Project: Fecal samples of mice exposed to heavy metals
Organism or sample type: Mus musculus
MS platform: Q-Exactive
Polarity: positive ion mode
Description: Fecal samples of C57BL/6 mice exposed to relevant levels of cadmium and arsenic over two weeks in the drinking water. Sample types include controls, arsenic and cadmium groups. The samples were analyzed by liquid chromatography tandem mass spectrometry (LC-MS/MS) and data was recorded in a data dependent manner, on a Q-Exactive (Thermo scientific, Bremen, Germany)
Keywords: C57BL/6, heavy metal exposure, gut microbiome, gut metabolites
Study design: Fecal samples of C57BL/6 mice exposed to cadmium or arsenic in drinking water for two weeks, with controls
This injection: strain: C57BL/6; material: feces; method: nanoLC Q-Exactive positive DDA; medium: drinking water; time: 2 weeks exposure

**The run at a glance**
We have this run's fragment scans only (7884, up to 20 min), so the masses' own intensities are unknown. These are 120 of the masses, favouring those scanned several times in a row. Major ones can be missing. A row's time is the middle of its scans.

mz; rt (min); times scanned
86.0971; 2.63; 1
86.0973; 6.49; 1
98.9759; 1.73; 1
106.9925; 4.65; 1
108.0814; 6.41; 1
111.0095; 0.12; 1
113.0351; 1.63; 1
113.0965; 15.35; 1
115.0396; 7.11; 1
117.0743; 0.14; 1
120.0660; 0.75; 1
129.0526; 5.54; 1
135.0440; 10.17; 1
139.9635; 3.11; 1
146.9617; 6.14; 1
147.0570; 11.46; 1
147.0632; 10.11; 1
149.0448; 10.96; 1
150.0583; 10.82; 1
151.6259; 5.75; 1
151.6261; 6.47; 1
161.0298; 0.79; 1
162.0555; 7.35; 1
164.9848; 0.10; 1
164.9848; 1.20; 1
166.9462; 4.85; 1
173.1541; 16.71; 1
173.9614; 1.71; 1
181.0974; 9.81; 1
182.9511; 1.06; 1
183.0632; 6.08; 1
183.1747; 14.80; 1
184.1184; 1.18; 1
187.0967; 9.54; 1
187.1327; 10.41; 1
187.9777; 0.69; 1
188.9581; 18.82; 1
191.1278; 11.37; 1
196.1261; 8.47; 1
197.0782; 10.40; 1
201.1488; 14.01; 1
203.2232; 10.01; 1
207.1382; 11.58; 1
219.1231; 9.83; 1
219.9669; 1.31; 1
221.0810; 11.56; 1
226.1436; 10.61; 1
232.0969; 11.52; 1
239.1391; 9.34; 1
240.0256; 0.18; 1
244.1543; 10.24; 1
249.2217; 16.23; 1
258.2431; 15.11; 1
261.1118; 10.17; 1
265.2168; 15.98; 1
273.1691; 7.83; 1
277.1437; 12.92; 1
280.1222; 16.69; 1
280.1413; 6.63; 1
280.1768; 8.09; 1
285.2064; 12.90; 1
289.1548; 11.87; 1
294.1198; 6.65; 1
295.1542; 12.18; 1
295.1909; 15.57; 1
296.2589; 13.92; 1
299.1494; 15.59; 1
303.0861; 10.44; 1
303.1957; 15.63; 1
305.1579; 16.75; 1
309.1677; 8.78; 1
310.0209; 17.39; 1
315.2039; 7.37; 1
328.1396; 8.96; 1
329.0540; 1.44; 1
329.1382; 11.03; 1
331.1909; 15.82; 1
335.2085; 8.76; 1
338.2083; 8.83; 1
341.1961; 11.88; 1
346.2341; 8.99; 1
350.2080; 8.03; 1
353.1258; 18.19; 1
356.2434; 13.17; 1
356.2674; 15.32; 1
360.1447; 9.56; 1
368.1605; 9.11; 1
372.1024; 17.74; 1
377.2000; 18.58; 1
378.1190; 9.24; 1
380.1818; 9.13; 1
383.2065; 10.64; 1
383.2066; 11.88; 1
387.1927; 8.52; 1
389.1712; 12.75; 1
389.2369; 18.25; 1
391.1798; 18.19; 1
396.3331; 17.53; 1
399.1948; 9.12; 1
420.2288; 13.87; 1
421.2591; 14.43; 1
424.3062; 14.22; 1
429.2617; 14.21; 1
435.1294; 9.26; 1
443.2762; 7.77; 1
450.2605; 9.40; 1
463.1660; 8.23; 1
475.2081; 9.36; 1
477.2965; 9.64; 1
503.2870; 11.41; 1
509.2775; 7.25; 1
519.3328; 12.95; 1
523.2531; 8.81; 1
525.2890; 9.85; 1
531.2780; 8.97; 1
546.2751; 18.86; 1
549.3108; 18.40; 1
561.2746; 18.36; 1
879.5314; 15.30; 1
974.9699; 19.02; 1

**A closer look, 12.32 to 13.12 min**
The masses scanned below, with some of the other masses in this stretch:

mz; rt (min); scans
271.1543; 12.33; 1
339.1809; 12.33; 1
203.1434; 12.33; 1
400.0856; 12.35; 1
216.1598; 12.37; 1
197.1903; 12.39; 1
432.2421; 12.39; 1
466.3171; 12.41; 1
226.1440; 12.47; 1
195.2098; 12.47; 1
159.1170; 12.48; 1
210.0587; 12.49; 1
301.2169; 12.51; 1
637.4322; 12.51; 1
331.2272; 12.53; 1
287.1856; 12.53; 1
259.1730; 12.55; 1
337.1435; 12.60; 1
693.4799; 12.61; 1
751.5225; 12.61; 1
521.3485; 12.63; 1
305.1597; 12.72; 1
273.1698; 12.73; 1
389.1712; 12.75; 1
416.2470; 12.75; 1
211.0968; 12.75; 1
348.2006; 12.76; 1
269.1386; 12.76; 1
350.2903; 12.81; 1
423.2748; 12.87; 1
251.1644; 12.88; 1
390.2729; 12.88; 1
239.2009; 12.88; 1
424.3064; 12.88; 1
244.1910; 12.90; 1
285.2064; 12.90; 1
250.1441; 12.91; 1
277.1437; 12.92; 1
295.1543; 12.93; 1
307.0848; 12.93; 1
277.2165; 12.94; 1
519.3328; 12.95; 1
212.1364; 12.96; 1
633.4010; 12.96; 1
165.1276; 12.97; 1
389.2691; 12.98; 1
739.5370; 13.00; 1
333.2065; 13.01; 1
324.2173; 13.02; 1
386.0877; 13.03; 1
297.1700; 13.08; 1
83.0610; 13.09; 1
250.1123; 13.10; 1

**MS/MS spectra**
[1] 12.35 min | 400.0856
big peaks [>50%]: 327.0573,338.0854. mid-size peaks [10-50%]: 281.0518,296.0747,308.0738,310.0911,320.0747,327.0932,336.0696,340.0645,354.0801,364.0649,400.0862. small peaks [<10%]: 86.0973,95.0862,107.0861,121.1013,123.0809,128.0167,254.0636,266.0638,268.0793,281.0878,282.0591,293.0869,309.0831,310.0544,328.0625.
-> Neutral losses: 2 H2O to 364.0649, CH2O2 to 354.0801, C2H4O2 to 340.0645, CH2O2 + H2O to 336.0696. Fragments with one fitting formula: 121.1013 C9H13+, 86.0973 C5H12N+.

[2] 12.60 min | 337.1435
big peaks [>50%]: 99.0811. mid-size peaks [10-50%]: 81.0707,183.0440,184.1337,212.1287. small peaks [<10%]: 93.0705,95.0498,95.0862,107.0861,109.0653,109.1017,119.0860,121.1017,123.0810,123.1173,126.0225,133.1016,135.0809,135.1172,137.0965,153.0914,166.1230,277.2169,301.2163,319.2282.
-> Candidate ion formulas, none certain: C13H25N2O6S+ 0.22. Fragments with one fitting formula: 123.1173 C9H15+, 121.1017 C9H13+, 109.1017 C8H13+, 107.0861 C8H11+, 99.0811 C6H11O+, 95.0862 C7H11+, 81.0707 C6H9+.

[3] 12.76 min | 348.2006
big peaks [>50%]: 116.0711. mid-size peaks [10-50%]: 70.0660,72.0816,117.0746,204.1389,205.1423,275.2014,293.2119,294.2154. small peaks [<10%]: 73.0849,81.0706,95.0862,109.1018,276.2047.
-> Likely formula C19H26N2O4 ([M+H]+, ion C19H27N2O4+). Likely class: Carboxylic acids and derivatives. The selected precursor is its M+1 isotope peak.

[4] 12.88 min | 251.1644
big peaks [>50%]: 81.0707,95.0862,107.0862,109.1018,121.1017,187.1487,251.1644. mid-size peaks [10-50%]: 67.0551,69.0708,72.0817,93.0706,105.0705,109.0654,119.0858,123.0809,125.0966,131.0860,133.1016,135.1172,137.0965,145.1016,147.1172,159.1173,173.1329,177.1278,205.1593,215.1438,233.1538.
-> Neutral losses: H2O to 233.1538, 2 H2O to 215.1438, CH2O2 to 205.1593, CH2O2 + H2O to 187.1487. Fragments with one fitting formula: 173.1329 C13H17+, 159.1173 C12H15+, 147.1172 C11H15+, 145.1016 C11H13+, 135.1172 C10H15+, 133.1016 C10H13+, 131.0860 C10H11+, 121.1017 C9H13+, 119.0858 C9H11+, 109.1018 C8H13+, 109.0654 C7H9O+, 107.0862 C8H11+, 105.0705 C8H9+, 95.0862 C7H11+, 93.0706 C7H9+, 81.0707 C6H9+, 72.0817 C4H10N+, 69.0708 C5H9+, 67.0551 C5H7+.

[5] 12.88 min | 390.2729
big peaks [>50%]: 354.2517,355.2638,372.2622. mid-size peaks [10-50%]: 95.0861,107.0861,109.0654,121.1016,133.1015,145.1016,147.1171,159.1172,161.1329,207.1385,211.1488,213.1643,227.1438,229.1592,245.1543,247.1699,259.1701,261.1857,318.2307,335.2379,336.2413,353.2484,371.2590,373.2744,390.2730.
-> Ion formula C24H37O4+; adduct and structure open. The selected precursor is its M+1 isotope peak.

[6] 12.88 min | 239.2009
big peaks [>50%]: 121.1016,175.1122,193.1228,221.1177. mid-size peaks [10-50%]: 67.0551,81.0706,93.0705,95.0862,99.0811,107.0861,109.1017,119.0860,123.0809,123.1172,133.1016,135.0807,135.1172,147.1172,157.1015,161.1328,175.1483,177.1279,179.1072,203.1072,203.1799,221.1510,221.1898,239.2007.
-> Likely formula C15H26O2 ([M+H]+, ion C15H27O2+).
Peak formulas, by exact mass:
- 67.0551 C5H7+
- 81.0706 C6H9+
- 93.0705 C7H9+
- 95.0862 C7H11+
- 99.0811 C6H11O+
- 107.0861 C8H11+
- 109.1017 C8H13+
- 119.0860 C9H11+
- 121.1016 C9H13+
- 123.0809 C8H11O+
- 123.1172 C9H15+
- 135.1172 C10H15+
- 161.1328 C12H17+
- 175.1483 C13H19+
- 177.1279 C12H17O+
- 203.1799 C15H23+
- 239.2007 C15H27O2+ (precursor)

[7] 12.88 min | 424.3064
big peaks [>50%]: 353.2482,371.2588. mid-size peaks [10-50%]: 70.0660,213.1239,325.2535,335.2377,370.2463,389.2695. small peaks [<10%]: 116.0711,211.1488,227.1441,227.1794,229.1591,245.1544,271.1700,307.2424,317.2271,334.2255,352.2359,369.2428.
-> Likely formula C24H38O5 ([M+NH4]+, ion C24H42NO5+). Likely class: Steroids and steroid derivatives.
Peak formulas, by exact mass:
- 229.1591 C16H21O+
- 325.2535 C23H33O+
- 335.2377 C24H31O+
- 353.2482 C24H33O2+
- 371.2588 C24H35O3+
- 389.2695 C24H37O4+

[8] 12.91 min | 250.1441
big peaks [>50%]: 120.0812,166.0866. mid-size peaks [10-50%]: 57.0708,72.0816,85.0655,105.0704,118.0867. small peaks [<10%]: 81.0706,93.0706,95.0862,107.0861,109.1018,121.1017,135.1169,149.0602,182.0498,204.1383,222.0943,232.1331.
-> Ion formula C14H20NO3+; adduct and structure open.
Peak formulas, by exact mass:
- 57.0708 C4H9+
- 72.0816 C4H10N+
- 81.0706 C6H9+
- 85.0655 C5H9O+
- 93.0706 C7H9+
- 95.0862 C7H11+
- 105.0704 C8H9+
- 109.1018 C8H13+
- 118.0867 C5H12NO2+
- 120.0812 C8H10N+
- 166.0866 C9H12NO2+
- 204.1383 C13H18NO+

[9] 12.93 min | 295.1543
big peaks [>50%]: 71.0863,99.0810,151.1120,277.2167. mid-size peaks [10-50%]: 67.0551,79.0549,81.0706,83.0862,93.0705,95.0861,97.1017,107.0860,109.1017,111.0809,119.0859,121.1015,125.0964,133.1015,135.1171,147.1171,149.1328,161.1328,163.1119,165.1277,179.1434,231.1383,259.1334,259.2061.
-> Likely formula C16H22O5 ([M+H]+, ion C16H23O5+).
Peak formulas, by exact mass:
- 67.0551 C5H7+
- 71.0863 C5H11+
- 79.0549 C6H7+
- 81.0706 C6H9+
- 83.0862 C6H11+
- 93.0705 C7H9+
- 95.0861 C7H11+
- 97.1017 C7H13+
- 99.0810 C6H11O+
- 107.0860 C8H11+
- 109.1017 C8H13+
- 111.0809 C7H11O+
- 119.0859 C9H11+
- 121.1015 C9H13+
- 125.0964 C8H13O+
- 133.1015 C10H13+
- 135.1171 C10H15+
- 147.1171 C11H15+
- 149.1328 C11H17+
- 151.1120 C10H15O+
- 161.1328 C12H17+
- 163.1119 C11H15O+
- 165.1277 C11H17O+
- 179.1434 C12H19O+
- 231.1383 C15H19O2+
- 259.1334 C16H19O3+

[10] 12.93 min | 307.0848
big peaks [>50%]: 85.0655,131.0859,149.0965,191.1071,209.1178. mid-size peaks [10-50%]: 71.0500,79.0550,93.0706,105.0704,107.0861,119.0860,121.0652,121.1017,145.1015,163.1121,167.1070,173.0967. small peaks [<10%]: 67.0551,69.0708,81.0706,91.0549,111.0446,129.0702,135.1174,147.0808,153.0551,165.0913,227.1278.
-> Best ion formula, uncertain: C12H19O7S+.
Candidates for C12H18O7S [M+H]+, with the chance of each:
- Sulfo jasmonate, O=C(O)CC1CCC(=O)C1CC=CCCOS(=O)(=O)O, p=0.24
- CC(C=CCC1C(=O)CCC1CC(=O)O)OS(=O)(=O)O, p=0.06
- not listed, p=0.70
Peak formulas, by exact mass:
- 67.0551 C5H7+
- 69.0708 C5H9+
- 71.0500 C4H7O+
- 79.0550 C6H7+
- 81.0706 C6H9+
- 85.0655 C5H9O+
- 91.0549 C7H7+
- 93.0706 C7H9+
- 105.0704 C8H9+
- 107.0861 C8H11+
- 111.0446 C6H7O2+
- 119.0860 C9H11+
- 121.0652 C8H9O+
- 121.1017 C9H13+
- 129.0702 C10H9+
- 131.0859 C10H11+
- 135.1174 C10H15+
- 145.1015 C11H13+
- 147.0808 C10H11O+
- 149.0965 C10H13O+
- 153.0551 C8H9O3+
- 163.1121 C11H15O+
- 165.0913 C10H13O2+
- 167.1070 C10H15O2+
- 209.1178 C12H17O3+
- 227.1278 C12H19O4+

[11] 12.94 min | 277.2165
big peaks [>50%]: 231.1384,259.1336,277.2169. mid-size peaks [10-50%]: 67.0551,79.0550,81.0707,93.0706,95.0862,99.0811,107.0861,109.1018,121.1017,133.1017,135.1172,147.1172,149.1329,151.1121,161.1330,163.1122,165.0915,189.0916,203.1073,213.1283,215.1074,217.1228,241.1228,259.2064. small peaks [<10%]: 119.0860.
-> Ion formula C18H29O2+; adduct and structure open.
Peak formulas, by exact mass:
- 67.0551 C5H7+
- 79.0550 C6H7+
- 81.0707 C6H9+
- 93.0706 C7H9+
- 95.0862 C7H11+
- 99.0811 C6H11O+
- 107.0861 C8H11+
- 109.1018 C8H13+
- 119.0860 C9H11+
- 121.1017 C9H13+
- 133.1017 C10H13+
- 135.1172 C10H15+
- 147.1172 C11H15+
- 149.1329 C11H17+
- 151.1121 C10H15O+
- 161.1330 C12H17+
- 163.1122 C11H15O+
- 165.0915 C10H13O2+
- 259.2064 C18H27O+
- 277.2169 C18H29O2+ (precursor)

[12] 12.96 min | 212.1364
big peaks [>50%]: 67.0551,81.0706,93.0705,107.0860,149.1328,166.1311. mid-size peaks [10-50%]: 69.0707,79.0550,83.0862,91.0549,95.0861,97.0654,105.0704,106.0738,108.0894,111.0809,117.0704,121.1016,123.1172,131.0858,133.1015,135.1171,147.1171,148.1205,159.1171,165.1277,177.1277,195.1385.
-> Ion formula C12H19O3+; adduct and structure open. The selected precursor is its M+1 isotope peak.

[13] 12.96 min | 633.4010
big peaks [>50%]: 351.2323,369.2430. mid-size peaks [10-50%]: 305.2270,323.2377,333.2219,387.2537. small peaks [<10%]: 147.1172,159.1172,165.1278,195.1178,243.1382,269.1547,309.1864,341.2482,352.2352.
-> Best ion formula, uncertain: C36H57O9+.
Peak formulas, by exact mass:
- 165.1278 C11H17O+
- 195.1178 C15H15+
- 243.1382 C16H19O2+
- 269.1547 C18H21O2+
- 305.2270 C23H29+
- 309.1864 C21H25O2+
- 323.2377 C23H31O+
- 333.2219 C24H29O+
- 341.2482 C23H33O2+
- 351.2323 C24H31O2+
- 369.2430 C24H33O3+
- 387.2537 C24H35O4+

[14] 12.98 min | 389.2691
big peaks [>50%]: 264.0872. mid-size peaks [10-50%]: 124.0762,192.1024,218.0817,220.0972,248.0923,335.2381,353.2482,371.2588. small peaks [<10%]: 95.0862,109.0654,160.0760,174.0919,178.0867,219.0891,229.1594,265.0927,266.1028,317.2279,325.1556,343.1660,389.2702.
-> Ion formula C24H37O4+; adduct and structure open. A better scan would help confirm this. Much of the strong signal is not assigned to this ion.

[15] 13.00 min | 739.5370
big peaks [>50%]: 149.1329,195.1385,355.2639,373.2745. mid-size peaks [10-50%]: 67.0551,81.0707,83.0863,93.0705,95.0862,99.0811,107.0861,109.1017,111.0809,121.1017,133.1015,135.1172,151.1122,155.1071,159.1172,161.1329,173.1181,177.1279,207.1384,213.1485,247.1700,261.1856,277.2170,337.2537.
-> Candidate ion formulas, none certain: C42H75O10+ 0.64. If right, neutral C42H74O10, [M+H]+. Assuming C42H75O10+: assigned product ions: 373.2745 C24H37O3+, 355.2639 C24H35O2+, 337.2537 C24H33O+, 277.2170 C18H29O2+, 261.1856 C17H25O2+, 247.1700 C16H23O2+, 213.1485 C12H21O3+, 207.1384 C13H19O2+, 195.1385 C12H19O2+, 177.1279 C12H17O+, 173.1181 C9H17O3+, 161.1329 C12H17+, 159.1172 C12H15+, 155.1071 C9H15O2+, 151.1122 C10H15O+, 149.1329 C11H17+, 135.1172 C10H15+, 133.1015 C10H13+, 121.1017 C9H13+, 111.0809 C7H11O+, 109.1017 C8H13+, 107.0861 C8H11+, 99.0811 C6H11O+, 95.0862 C7H11+, 93.0705 C7H9+, 83.0863 C6H11+, 81.0707 C6H9+, 67.0551 C5H7+.

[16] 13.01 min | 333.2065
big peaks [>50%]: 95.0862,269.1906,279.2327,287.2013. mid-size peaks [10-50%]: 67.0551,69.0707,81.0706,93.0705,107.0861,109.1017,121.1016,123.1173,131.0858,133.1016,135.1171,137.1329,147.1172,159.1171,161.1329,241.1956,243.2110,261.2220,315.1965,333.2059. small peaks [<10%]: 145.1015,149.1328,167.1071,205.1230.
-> Likely formula C20H28O4 ([M+H]+, ion C20H29O4+).
Candidates for C20H28O4 [M+H]+, with the chance of each:
- Gibberellin A12, C=C1CC23CC1CCC2C1(C)CCCC(C)(C(=O)O)C1C3C(=O)O, p=0.09
- pinusolidic acid, C=C1CCC2C(C)(C(=O)O)CCCC2(C)C1CCC1=CCOC1=O, p=0.03
- not listed, p=0.88
Peak formulas, by exact mass:
- 67.0551 C5H7+
- 69.0707 C5H9+
- 81.0706 C6H9+
- 93.0705 C7H9+
- 95.0862 C7H11+
- 107.0861 C8H11+
- 109.1017 C8H13+
- 121.1016 C9H13+
- 123.1173 C9H15+
- 131.0858 C10H11+
- 133.1016 C10H13+
- 135.1171 C10H15+
- 137.1329 C10H17+
- 145.1015 C11H13+
- 147.1172 C11H15+
- 149.1328 C11H17+
- 159.1171 C12H15+
- 161.1329 C12H17+
- 167.1071 C10H15O2+
- 205.1230 C13H17O2+
- 241.1956 C18H25+
- 243.2110 C18H27+
- 261.2220 C18H29O+
- 269.1906 C19H25O+
- 287.2013 C19H27O2+
- 315.1965 C20H27O3+
- 333.2059 C20H29O4+ (precursor)

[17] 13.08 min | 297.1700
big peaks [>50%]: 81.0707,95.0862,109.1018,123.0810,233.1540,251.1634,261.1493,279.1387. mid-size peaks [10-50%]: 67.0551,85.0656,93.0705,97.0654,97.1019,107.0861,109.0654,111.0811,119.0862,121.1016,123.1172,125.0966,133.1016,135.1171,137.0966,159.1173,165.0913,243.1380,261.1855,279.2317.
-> Ion formula C16H25O5+; adduct and structure open.
Peak formulas, by exact mass:
- 67.0551 C5H7+
- 81.0707 C6H9+
- 85.0656 C5H9O+
- 93.0705 C7H9+
- 95.0862 C7H11+
- 97.0654 C6H9O+
- 97.1019 C7H13+
- 107.0861 C8H11+
- 109.0654 C7H9O+
- 109.1018 C8H13+
- 111.0811 C7H11O+
- 119.0862 C9H11+
- 121.1016 C9H13+
- 123.0810 C8H11O+
- 123.1172 C9H15+
- 125.0966 C8H13O+
- 133.1016 C10H13+
- 135.1171 C10H15+
- 137.0966 C9H13O+
- 159.1173 C12H15+
- 165.0913 C10H13O2+
- 233.1540 C15H21O2+
- 243.1380 C16H19O2+
- 261.1493 C16H21O3+

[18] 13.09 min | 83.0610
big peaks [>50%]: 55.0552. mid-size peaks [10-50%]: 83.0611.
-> Likely formula C4H6N2 ([M+H]+, ion C4H7N2+).

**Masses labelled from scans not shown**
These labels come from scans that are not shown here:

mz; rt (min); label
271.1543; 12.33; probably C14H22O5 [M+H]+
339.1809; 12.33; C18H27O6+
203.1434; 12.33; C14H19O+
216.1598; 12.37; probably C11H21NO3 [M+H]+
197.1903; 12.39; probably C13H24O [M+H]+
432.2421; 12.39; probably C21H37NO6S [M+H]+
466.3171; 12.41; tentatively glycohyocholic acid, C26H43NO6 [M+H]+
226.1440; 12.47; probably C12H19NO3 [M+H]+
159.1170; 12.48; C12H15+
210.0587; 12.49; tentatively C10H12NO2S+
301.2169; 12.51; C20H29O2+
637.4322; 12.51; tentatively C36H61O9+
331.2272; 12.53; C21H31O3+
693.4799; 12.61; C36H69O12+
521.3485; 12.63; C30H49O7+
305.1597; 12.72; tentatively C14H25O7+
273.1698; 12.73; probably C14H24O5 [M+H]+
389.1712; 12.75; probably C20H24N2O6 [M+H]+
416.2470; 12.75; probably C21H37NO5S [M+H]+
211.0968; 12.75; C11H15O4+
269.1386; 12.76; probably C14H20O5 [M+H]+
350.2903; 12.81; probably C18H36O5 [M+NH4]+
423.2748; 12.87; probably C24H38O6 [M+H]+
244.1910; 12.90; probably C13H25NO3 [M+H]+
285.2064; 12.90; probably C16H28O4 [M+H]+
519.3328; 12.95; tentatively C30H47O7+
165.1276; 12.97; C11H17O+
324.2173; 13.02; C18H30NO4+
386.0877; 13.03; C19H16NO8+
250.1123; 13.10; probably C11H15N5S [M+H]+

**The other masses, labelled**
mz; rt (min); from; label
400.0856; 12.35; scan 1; unlabelled
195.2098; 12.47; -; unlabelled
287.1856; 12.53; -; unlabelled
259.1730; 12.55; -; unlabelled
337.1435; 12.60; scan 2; unlabelled
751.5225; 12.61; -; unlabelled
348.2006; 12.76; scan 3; perhaps an isotope peak of C19H27N2O4+
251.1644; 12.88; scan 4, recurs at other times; unlabelled (perhaps background, or a peak's tail)
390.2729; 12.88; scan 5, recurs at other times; perhaps an isotope peak of C24H37O4+ (perhaps background, or a peak's tail)
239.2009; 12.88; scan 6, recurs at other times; probably C15H26O2 [M+H]+ (perhaps background, or a peak's tail)
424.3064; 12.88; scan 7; probably C24H38O5 [M+NH4]+
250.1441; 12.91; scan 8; C14H20NO3+
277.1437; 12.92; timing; probably [M+H-H2O]+ of the molecule that gives 295.1543 (C16H22O5)
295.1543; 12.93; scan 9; probably C16H22O5 [M+H]+
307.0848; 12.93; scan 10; tentatively C12H19O7S+
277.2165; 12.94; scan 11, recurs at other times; C18H29O2+ (perhaps background, or a peak's tail)
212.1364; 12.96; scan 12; perhaps an isotope peak of C12H19O3+
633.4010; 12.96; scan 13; tentatively C36H57O9+
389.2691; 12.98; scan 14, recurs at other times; probably C24H37O4+ (the spectrum may be mixed) (perhaps background, or a peak's tail)
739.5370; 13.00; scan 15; unlabelled
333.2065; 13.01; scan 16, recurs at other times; probably C20H28O4 [M+H]+ (perhaps background, or a peak's tail)
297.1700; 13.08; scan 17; C16H25O5+
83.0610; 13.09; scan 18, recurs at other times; probably C4H6N2 [M+H]+ (perhaps background, or a peak's tail)

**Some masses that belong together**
- At 12.93 min, 2 masses probably come from one molecule, C16H22O5: 295.1543 [M+H]+ and 277.1437 [M+H-H2O]+.